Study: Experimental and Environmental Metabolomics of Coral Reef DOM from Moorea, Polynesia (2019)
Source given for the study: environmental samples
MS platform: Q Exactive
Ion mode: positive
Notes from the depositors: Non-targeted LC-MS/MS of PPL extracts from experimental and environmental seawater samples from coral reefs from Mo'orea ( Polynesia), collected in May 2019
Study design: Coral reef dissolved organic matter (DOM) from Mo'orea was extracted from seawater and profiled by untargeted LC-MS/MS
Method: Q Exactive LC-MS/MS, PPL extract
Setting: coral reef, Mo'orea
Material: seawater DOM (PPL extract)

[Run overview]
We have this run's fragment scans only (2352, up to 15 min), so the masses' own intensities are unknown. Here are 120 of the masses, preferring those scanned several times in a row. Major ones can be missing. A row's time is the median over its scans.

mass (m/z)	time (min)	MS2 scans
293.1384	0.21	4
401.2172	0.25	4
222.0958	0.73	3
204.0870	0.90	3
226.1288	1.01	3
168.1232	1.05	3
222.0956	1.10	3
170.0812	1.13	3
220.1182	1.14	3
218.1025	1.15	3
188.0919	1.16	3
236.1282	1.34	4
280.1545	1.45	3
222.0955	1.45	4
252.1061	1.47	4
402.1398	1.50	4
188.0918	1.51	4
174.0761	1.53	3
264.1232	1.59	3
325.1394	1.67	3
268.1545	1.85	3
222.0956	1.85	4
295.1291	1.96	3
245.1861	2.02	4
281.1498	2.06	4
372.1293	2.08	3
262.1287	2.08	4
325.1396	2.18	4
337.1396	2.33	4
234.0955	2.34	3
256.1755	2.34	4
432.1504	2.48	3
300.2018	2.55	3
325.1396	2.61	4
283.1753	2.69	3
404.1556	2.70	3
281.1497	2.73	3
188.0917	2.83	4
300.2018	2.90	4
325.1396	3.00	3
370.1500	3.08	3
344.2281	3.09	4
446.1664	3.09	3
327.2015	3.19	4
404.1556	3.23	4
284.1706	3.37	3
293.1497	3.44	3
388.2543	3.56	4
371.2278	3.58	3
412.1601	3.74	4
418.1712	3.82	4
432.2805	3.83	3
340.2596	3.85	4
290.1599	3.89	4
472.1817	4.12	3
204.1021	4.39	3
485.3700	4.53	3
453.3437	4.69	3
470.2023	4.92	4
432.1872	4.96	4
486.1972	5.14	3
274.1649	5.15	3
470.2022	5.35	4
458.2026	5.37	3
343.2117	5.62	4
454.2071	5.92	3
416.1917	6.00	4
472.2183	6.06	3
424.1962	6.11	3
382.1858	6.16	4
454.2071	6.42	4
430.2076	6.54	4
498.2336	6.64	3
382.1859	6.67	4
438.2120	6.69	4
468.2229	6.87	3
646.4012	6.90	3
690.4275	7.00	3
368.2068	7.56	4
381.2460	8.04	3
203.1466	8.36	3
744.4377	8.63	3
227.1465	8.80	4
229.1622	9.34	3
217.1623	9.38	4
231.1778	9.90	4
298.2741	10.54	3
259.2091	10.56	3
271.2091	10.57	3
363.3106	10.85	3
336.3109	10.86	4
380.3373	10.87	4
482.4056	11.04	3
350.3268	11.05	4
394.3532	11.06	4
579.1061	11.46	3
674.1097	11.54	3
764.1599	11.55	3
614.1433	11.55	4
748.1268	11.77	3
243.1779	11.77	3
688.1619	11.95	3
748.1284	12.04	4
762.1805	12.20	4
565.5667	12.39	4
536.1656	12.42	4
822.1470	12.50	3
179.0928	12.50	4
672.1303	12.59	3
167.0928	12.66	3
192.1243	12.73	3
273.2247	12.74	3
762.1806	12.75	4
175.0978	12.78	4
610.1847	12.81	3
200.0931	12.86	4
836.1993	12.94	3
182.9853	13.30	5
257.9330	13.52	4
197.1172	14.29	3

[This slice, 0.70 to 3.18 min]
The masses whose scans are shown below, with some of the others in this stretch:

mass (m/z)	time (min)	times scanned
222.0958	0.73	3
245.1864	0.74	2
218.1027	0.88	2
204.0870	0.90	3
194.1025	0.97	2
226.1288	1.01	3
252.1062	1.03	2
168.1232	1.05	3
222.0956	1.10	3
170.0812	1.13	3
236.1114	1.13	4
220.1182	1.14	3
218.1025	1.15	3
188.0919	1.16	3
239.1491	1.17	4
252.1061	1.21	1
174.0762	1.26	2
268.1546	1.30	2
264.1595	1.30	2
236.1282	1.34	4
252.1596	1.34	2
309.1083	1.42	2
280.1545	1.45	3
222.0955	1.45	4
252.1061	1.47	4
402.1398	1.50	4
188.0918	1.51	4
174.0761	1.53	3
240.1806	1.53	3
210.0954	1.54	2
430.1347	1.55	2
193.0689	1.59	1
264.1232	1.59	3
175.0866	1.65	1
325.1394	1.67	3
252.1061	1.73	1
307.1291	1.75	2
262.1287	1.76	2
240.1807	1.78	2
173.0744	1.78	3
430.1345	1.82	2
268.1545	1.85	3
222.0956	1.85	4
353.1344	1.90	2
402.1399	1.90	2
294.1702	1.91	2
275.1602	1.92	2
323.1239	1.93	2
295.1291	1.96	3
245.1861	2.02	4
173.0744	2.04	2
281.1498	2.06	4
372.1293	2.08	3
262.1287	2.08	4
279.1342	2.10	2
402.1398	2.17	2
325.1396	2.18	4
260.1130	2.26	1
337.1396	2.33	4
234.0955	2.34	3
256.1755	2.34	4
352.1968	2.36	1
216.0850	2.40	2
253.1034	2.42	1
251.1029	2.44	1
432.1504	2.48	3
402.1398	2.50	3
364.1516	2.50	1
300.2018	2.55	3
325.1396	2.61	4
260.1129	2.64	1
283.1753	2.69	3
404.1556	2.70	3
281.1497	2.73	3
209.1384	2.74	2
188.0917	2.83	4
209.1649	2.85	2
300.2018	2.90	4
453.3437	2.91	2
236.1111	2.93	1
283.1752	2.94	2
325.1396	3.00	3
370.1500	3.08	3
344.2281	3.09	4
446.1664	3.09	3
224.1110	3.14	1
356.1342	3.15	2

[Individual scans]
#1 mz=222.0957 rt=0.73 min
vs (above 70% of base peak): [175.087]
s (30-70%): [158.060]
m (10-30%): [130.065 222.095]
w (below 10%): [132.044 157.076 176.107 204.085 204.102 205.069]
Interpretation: C11H13N2O3+; most likely C11H12N2O3 as [M+H]+. No structure assigned. The selected precursor is its M+1 isotope peak. Confidence 0.74.

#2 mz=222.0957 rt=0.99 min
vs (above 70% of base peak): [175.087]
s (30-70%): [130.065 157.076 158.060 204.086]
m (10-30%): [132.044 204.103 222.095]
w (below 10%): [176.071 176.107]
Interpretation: Tentatively Oxindolylalanine, NC(CC1C(=O)Nc2ccccc21)C(=O)O (C11H12N2O3, [M+H]+). The selected precursor is its M+1 isotope peak. Confidence 0.55.

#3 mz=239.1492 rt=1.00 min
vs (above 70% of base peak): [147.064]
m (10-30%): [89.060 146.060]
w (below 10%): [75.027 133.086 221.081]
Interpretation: Likely siloxane background ion. Confidence 0.95.

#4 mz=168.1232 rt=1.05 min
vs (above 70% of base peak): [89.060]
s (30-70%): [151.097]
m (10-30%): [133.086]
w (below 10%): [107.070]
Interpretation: [M+NH4]+ of C6H14O4, probably Triethylene glycol, OCCOCCOCCO. Confidence 0.81. Likely class: Organooxygen compounds.
Chance of each structure for C6H14O4 [M+NH4]+: Triethylene glycol, OCCOCCOCCO: 81%; not listed: 19%
Peak formulas, by exact mass: 151.097 = C6H15O4+ loss of NH3; 133.086 = C6H13O3+ loss of H2O + NH3; 107.070 = C4H11O3+ from *OCCOCCO; 89.060 = C4H9O2+ from *CCOCCO

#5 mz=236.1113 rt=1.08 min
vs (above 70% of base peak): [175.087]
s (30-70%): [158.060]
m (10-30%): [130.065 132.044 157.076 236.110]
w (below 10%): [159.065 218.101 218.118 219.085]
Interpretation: Low-mass fragments fit 130.065 C9H8N+.

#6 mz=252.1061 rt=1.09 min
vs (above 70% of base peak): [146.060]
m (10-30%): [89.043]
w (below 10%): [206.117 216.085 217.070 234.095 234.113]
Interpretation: Ion formula probably C12H15N2O4+. The selected precursor is its M+1 isotope peak. Confidence 0.89.

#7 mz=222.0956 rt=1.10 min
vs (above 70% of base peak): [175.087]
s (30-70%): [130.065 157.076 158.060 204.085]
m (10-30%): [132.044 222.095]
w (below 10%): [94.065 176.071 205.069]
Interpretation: Tentatively Oxindolylalanine, NC(CC1C(=O)Nc2ccccc21)C(=O)O (C11H12N2O3, [M+H]+). The selected precursor is its M+1 isotope peak. Confidence 0.58.

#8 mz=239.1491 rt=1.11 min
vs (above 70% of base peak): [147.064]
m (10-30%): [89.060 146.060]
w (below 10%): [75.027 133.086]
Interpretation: Likely siloxane background ion. Confidence 0.95.

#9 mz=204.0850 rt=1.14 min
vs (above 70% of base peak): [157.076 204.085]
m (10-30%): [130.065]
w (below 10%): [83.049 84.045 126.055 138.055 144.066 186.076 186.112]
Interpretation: Low-mass fragments fit 144.066 C6H10NO3+, 130.065 C9H8N+, 126.055 C6H8NO2+.

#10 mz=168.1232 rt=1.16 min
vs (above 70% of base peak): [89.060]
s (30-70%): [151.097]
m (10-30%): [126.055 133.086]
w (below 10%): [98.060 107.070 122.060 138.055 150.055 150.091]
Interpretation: [M+NH4]+ of C6H14O4, probably Triethylene glycol, OCCOCCOCCO. Confidence 0.81. Likely class: Organooxygen compounds.
Chance of each structure for C6H14O4 [M+NH4]+: Triethylene glycol, OCCOCCOCCO: 81%; not listed: 19%
Peak formulas, by exact mass: 151.097 = C6H15O4+ loss of NH3; 133.086 = C6H13O3+ loss of H2O + NH3; 107.070 = C4H11O3+ from *OCCOCCO; 89.060 = C4H9O2+ from *CCOCCO

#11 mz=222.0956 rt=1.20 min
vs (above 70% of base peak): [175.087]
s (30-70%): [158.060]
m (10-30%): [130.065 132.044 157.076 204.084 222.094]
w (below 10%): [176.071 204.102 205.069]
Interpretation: Tentatively Oxindolylalanine, NC(CC1C(=O)Nc2ccccc21)C(=O)O (C11H12N2O3, [M+H]+). The selected precursor is its M+1 isotope peak. Confidence 0.55.

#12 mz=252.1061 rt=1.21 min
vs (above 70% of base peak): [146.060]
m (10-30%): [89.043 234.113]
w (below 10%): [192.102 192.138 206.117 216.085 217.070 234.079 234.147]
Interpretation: Ion formula probably C12H15N2O4+. The selected precursor is its M+1 isotope peak. Confidence 0.76.

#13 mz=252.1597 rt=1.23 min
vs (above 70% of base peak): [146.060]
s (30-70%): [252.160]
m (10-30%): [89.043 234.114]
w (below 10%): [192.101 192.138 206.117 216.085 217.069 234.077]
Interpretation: Composition C14H22NO3+; not identified further. This ion alone may not settle the call. Much of the strong signal is not assigned to this ion.

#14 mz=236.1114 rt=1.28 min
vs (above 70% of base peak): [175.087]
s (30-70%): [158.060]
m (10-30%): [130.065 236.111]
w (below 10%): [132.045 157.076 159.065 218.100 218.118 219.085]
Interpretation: Low-mass fragments fit 130.065 C9H8N+.

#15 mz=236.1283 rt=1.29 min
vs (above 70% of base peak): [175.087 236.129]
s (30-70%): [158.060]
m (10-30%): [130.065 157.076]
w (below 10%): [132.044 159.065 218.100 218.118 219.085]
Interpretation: Ion formula probably C13H18NO3+.

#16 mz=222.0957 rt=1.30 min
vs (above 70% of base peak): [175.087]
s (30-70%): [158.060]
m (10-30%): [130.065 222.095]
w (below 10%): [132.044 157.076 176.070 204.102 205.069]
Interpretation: Tentatively Oxindolylalanine, NC(CC1C(=O)Nc2ccccc21)C(=O)O (C11H12N2O3, [M+H]+). The selected precursor is its M+1 isotope peak. Confidence 0.59.

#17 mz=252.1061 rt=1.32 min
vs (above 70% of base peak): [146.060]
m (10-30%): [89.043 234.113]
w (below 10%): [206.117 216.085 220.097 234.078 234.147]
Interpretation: Ranked ion formulas (unconfirmed): C13H18NO2S+ 0.12.

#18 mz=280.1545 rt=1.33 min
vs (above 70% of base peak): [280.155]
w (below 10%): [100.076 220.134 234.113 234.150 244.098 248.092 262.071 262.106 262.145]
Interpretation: Ion formula probably C15H22NO4+. Confidence 0.85.
Peak formulas, by exact mass: 280.155 = precursor; 234.150 = C14H20NO2+ loss of CH2O2; 234.113 = C13H16NO3+ loss of C2H6O; 220.134 = C13H18NO2+ loss of C2H4O2; 100.076 = C5H10NO+

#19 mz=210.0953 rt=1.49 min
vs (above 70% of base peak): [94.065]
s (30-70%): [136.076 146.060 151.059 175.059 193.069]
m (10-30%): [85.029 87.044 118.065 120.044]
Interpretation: [M+H]+ of C10H12N2O3, probably Kynurenine, Nc1ccccc1C(=O)CC(N)C(=O)O. The selected precursor is its M+1 isotope peak. Confidence 0.89.

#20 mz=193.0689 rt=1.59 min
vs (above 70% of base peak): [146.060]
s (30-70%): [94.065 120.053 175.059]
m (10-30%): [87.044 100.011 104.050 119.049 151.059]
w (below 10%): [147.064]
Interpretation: C10H10NO3+; most likely C10H9NO3 as [M+H]+. No structure assigned. The selected precursor is its M+1 isotope peak. Confidence 0.81.

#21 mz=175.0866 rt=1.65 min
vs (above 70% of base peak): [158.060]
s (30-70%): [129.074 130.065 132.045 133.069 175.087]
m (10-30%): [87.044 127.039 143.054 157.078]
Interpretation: Composition C10H11N2O+; not identified further. A better scan would help confirm this.

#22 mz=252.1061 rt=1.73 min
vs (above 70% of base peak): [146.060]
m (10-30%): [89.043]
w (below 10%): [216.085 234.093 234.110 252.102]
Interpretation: Ion formula probably C12H15N2O4+. The selected precursor is its M+1 isotope peak. Confidence 0.78.

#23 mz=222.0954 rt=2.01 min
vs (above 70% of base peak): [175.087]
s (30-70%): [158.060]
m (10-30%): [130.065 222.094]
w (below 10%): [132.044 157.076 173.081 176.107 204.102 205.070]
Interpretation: Tentatively Oxindolylalanine, NC(CC1C(=O)Nc2ccccc21)C(=O)O (C11H12N2O3, [M+H]+). The selected precursor is its M+1 isotope peak. Confidence 0.57.

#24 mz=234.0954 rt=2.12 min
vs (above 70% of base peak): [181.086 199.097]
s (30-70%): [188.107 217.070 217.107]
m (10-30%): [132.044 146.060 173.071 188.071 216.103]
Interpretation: Mass differences fit NH3 to 217.070.

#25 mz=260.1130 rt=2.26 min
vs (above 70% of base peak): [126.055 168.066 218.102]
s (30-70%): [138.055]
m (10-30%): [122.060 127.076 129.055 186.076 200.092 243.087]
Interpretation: Composition C11H18NO6+; not identified further. Confidence 0.99.
Peak formulas, by exact mass: 243.087 = C11H15O6+ loss of NH3; 218.102 = C9H16NO5+ loss of C2H2O; 200.092 = C9H14NO4+ loss of C2H4O2; 186.076 = C8H12NO4+ loss of C3H6O2; 168.066 = C8H10NO3+ loss of C3H8O3; 138.055 = C7H8NO2+; 129.055 = C6H9O3+; 127.076 = C7H11O2+; 126.055 = C6H8NO2+; 122.060 = C7H8NO+

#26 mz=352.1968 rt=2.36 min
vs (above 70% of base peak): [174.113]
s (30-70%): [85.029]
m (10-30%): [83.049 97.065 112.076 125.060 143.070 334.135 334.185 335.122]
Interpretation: Ion formula probably C15H30NO8+. Confidence 0.90.
Peak formulas, by exact mass: 174.113 = C8H16NO3+; 143.070 = C7H11O3+; 125.060 = C7H9O2+; 112.076 = C6H10NO+; 97.065 = C6H9O+; 85.029 = C4H5O2+; 83.049 = C5H7O+

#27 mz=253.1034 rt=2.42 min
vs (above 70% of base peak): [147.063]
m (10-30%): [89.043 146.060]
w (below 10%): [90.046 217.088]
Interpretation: Likely siloxane background ion. Confidence 0.95.

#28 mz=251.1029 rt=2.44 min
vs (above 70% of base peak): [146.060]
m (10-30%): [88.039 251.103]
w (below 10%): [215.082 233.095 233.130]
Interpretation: C12H15N2O4+; most likely C12H14N2O4 as [M+H]+. No structure assigned. Confidence 0.80.
Chance of each structure for C12H14N2O4 [M+H]+: COC(=O)C(N)CC1(O)C(=O)Nc2ccccc21 (in silico): 10%; not listed: 90%
Peak formulas, by exact mass: 251.103 = precursor; 146.060 = C9H8NO+; 88.039 = C3H6NO2+

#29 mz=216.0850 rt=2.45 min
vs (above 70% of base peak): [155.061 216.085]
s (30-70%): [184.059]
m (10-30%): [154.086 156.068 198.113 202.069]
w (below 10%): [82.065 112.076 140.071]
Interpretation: Mass differences fit CH4O to 184.059. Low-mass fragments fit 154.086 C8H12NO2+, 140.071 C7H10NO2+, 112.076 C6H10NO+, 82.065 C5H8N+.

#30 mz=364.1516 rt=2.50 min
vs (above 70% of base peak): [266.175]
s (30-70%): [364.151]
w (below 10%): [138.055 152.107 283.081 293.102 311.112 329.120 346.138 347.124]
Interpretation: Mass differences fit H3PO4 to 266.175. Ranked ion formulas (unconfirmed): C15H27NO7P+ 0.18.

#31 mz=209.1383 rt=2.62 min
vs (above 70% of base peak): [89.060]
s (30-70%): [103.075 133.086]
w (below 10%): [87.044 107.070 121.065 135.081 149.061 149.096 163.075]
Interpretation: C9H21O5+; most likely C9H20O5 as [M+H]+. No structure assigned. Confidence 0.98. Likely class: Organooxygen compounds.
Peak formulas, by exact mass: 133.086 = C6H13O3+ loss of C3H8O2; 103.075 = C5H11O2+; 89.060 = C4H9O2+; 87.044 = C4H7O2+

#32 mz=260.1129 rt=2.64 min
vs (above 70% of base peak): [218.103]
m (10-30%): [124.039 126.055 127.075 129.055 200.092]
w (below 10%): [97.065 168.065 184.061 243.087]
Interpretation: Composition C11H18NO6+; not identified further. Confidence 0.91.
Peak formulas, by exact mass: 243.087 = C11H15O6+ loss of NH3; 218.103 = C9H16NO5+ loss of C2H2O; 200.092 = C9H14NO4+ loss of C2H4O2; 184.061 = C8H10NO4+ loss of C3H8O2; 168.065 = C8H10NO3+ loss of C3H8O3; 129.055 = C6H9O3+; 127.075 = C7H11O2+; 126.055 = C6H8NO2+; 124.039 = C6H6NO2+; 97.065 = C6H9O+

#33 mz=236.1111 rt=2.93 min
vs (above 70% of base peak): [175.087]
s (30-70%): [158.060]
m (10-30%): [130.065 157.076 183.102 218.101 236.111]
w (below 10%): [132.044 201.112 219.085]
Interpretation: C12H15N2O3+; most likely C12H14N2O3 as [M+H]+. No structure assigned. The selected precursor is its M+1 isotope peak. Confidence 0.86.

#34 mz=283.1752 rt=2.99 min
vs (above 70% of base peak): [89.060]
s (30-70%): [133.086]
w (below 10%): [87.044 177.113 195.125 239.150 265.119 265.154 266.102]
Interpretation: Neutral formula C12H26O7 ([M+H]+); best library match Hexaethylene glycol, SMILES OCCOCCOCCOCCOCCOCCO. Regioisomers cannot be ruled out by MS2. Class: Organic oxygen compounds > Organooxygen compounds.
Peak formulas, by exact mass: 177.113 = C8H17O4+ from *CCOCCOCCOCCO; 133.086 = C6H13O3+ from *CCOCCOCCO; 89.060 = C4H9O2+ from *CCOCCO; 87.044 = C4H7O2+

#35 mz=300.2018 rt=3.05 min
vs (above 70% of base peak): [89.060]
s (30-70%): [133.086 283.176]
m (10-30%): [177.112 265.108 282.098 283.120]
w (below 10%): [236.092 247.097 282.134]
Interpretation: Comes out with scan 34, and together they fit one molecule, C12H26O7, as [M+H]+ there and [M+NH4]+ here. So this ion is probably C12H30NO7+.
Peak formulas, by exact mass: 283.176 = C12H27O7+ loss of NH3; 133.086 = C6H13O3+; 89.060 = C4H9O2+

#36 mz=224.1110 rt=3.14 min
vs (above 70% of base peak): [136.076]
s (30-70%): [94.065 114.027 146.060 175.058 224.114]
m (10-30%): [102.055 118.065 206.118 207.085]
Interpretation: Mass differences fit NH3 to 207.085. Low-mass fragments fit 136.076 C8H10NO+, 118.065 C8H8N+, 102.055 C4H8NO2+, 94.065 C6H8N+.

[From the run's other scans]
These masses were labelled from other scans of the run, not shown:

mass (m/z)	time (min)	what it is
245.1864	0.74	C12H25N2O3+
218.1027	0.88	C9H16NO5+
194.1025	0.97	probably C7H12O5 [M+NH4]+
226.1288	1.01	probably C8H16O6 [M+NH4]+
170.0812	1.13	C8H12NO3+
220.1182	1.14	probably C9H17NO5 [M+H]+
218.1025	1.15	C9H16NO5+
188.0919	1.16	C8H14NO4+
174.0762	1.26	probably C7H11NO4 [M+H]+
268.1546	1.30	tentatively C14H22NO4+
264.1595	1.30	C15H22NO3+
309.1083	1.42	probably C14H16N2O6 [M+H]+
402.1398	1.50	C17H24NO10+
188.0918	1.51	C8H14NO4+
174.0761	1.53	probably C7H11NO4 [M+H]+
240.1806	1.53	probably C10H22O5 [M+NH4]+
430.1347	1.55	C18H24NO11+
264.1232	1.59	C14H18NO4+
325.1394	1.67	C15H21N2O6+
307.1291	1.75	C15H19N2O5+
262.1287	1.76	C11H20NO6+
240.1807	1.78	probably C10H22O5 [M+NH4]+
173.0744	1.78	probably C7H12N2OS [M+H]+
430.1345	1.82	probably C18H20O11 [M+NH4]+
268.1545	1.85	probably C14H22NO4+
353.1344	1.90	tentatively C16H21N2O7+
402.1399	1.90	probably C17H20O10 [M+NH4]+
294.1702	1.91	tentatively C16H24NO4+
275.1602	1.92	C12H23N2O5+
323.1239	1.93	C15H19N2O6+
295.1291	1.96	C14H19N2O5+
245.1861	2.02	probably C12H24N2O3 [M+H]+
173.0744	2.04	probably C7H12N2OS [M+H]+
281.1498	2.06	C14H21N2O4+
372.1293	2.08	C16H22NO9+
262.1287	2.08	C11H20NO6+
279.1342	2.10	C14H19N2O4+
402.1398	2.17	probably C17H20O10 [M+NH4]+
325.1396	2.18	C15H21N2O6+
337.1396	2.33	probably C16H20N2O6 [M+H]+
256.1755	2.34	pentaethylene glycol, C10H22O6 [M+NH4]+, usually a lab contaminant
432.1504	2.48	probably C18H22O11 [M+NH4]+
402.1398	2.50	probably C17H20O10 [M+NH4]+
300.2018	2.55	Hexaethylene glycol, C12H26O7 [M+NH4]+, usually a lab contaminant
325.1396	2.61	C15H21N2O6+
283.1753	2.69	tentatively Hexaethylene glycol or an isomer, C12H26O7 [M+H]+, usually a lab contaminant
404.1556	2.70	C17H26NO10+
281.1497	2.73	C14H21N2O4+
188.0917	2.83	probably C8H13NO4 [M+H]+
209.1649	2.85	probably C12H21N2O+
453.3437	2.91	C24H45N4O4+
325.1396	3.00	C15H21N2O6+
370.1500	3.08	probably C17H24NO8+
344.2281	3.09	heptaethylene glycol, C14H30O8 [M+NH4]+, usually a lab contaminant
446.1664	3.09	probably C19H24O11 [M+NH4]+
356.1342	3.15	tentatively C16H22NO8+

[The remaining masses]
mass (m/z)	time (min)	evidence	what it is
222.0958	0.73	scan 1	perhaps an isotope peak of C11H13N2O3+
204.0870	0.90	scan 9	unknown
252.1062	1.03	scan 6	perhaps an isotope peak of C12H15N2O4+
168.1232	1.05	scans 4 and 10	likely Triethylene glycol, C6H14O4 [M+NH4]+, usually a lab contaminant
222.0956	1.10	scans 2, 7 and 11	perhaps an isotope peak of C11H13N2O3+
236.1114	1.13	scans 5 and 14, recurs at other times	unknown (perhaps background, or a peak's tail)
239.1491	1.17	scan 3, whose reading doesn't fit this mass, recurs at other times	unknown (perhaps background, or a peak's tail)
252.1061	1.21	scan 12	perhaps an isotope peak of C12H15N2O4+
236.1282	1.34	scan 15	tentatively C13H18NO3+
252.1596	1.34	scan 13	probably C14H22NO3+ (the spectrum may be mixed)
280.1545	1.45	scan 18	tentatively C15H22NO4+
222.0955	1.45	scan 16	perhaps an isotope peak of C11H13N2O3+
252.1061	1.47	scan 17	unknown
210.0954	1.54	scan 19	perhaps an isotope peak of C10H13N2O3+
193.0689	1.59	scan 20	perhaps an isotope peak of C10H10NO3+
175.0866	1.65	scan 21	probably C10H11N2O+
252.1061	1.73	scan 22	perhaps an isotope peak of C12H15N2O4+
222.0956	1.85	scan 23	perhaps an isotope peak of C11H13N2O3+
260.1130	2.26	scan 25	C11H18NO6+
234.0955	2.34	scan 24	unknown
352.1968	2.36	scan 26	tentatively C15H30NO8+
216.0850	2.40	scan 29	unknown
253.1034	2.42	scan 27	probably a siloxane background ion
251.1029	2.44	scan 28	probably C12H14N2O4 [M+H]+
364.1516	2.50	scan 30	unknown
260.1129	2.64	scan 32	C11H18NO6+
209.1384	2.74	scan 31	probably C9H20O5 [M+H]+
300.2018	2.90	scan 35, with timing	probably [M+NH4]+ of the molecule that gives 283.1752 (putatively Hexaethylene glycol), usually a lab contaminant
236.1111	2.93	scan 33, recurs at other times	perhaps an isotope peak of C12H15N2O3+ (perhaps background, or a peak's tail)
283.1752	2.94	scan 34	putatively Hexaethylene glycol, C12H26O7 [M+H]+, usually a lab contaminant
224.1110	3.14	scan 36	unknown

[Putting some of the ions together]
- At 2.94 min, 2 masses probably come from one molecule, putatively Hexaethylene glycol (C12H26O7), usually a lab contaminant: 283.1752 [M+H]+ and 300.2018 [M+NH4]+.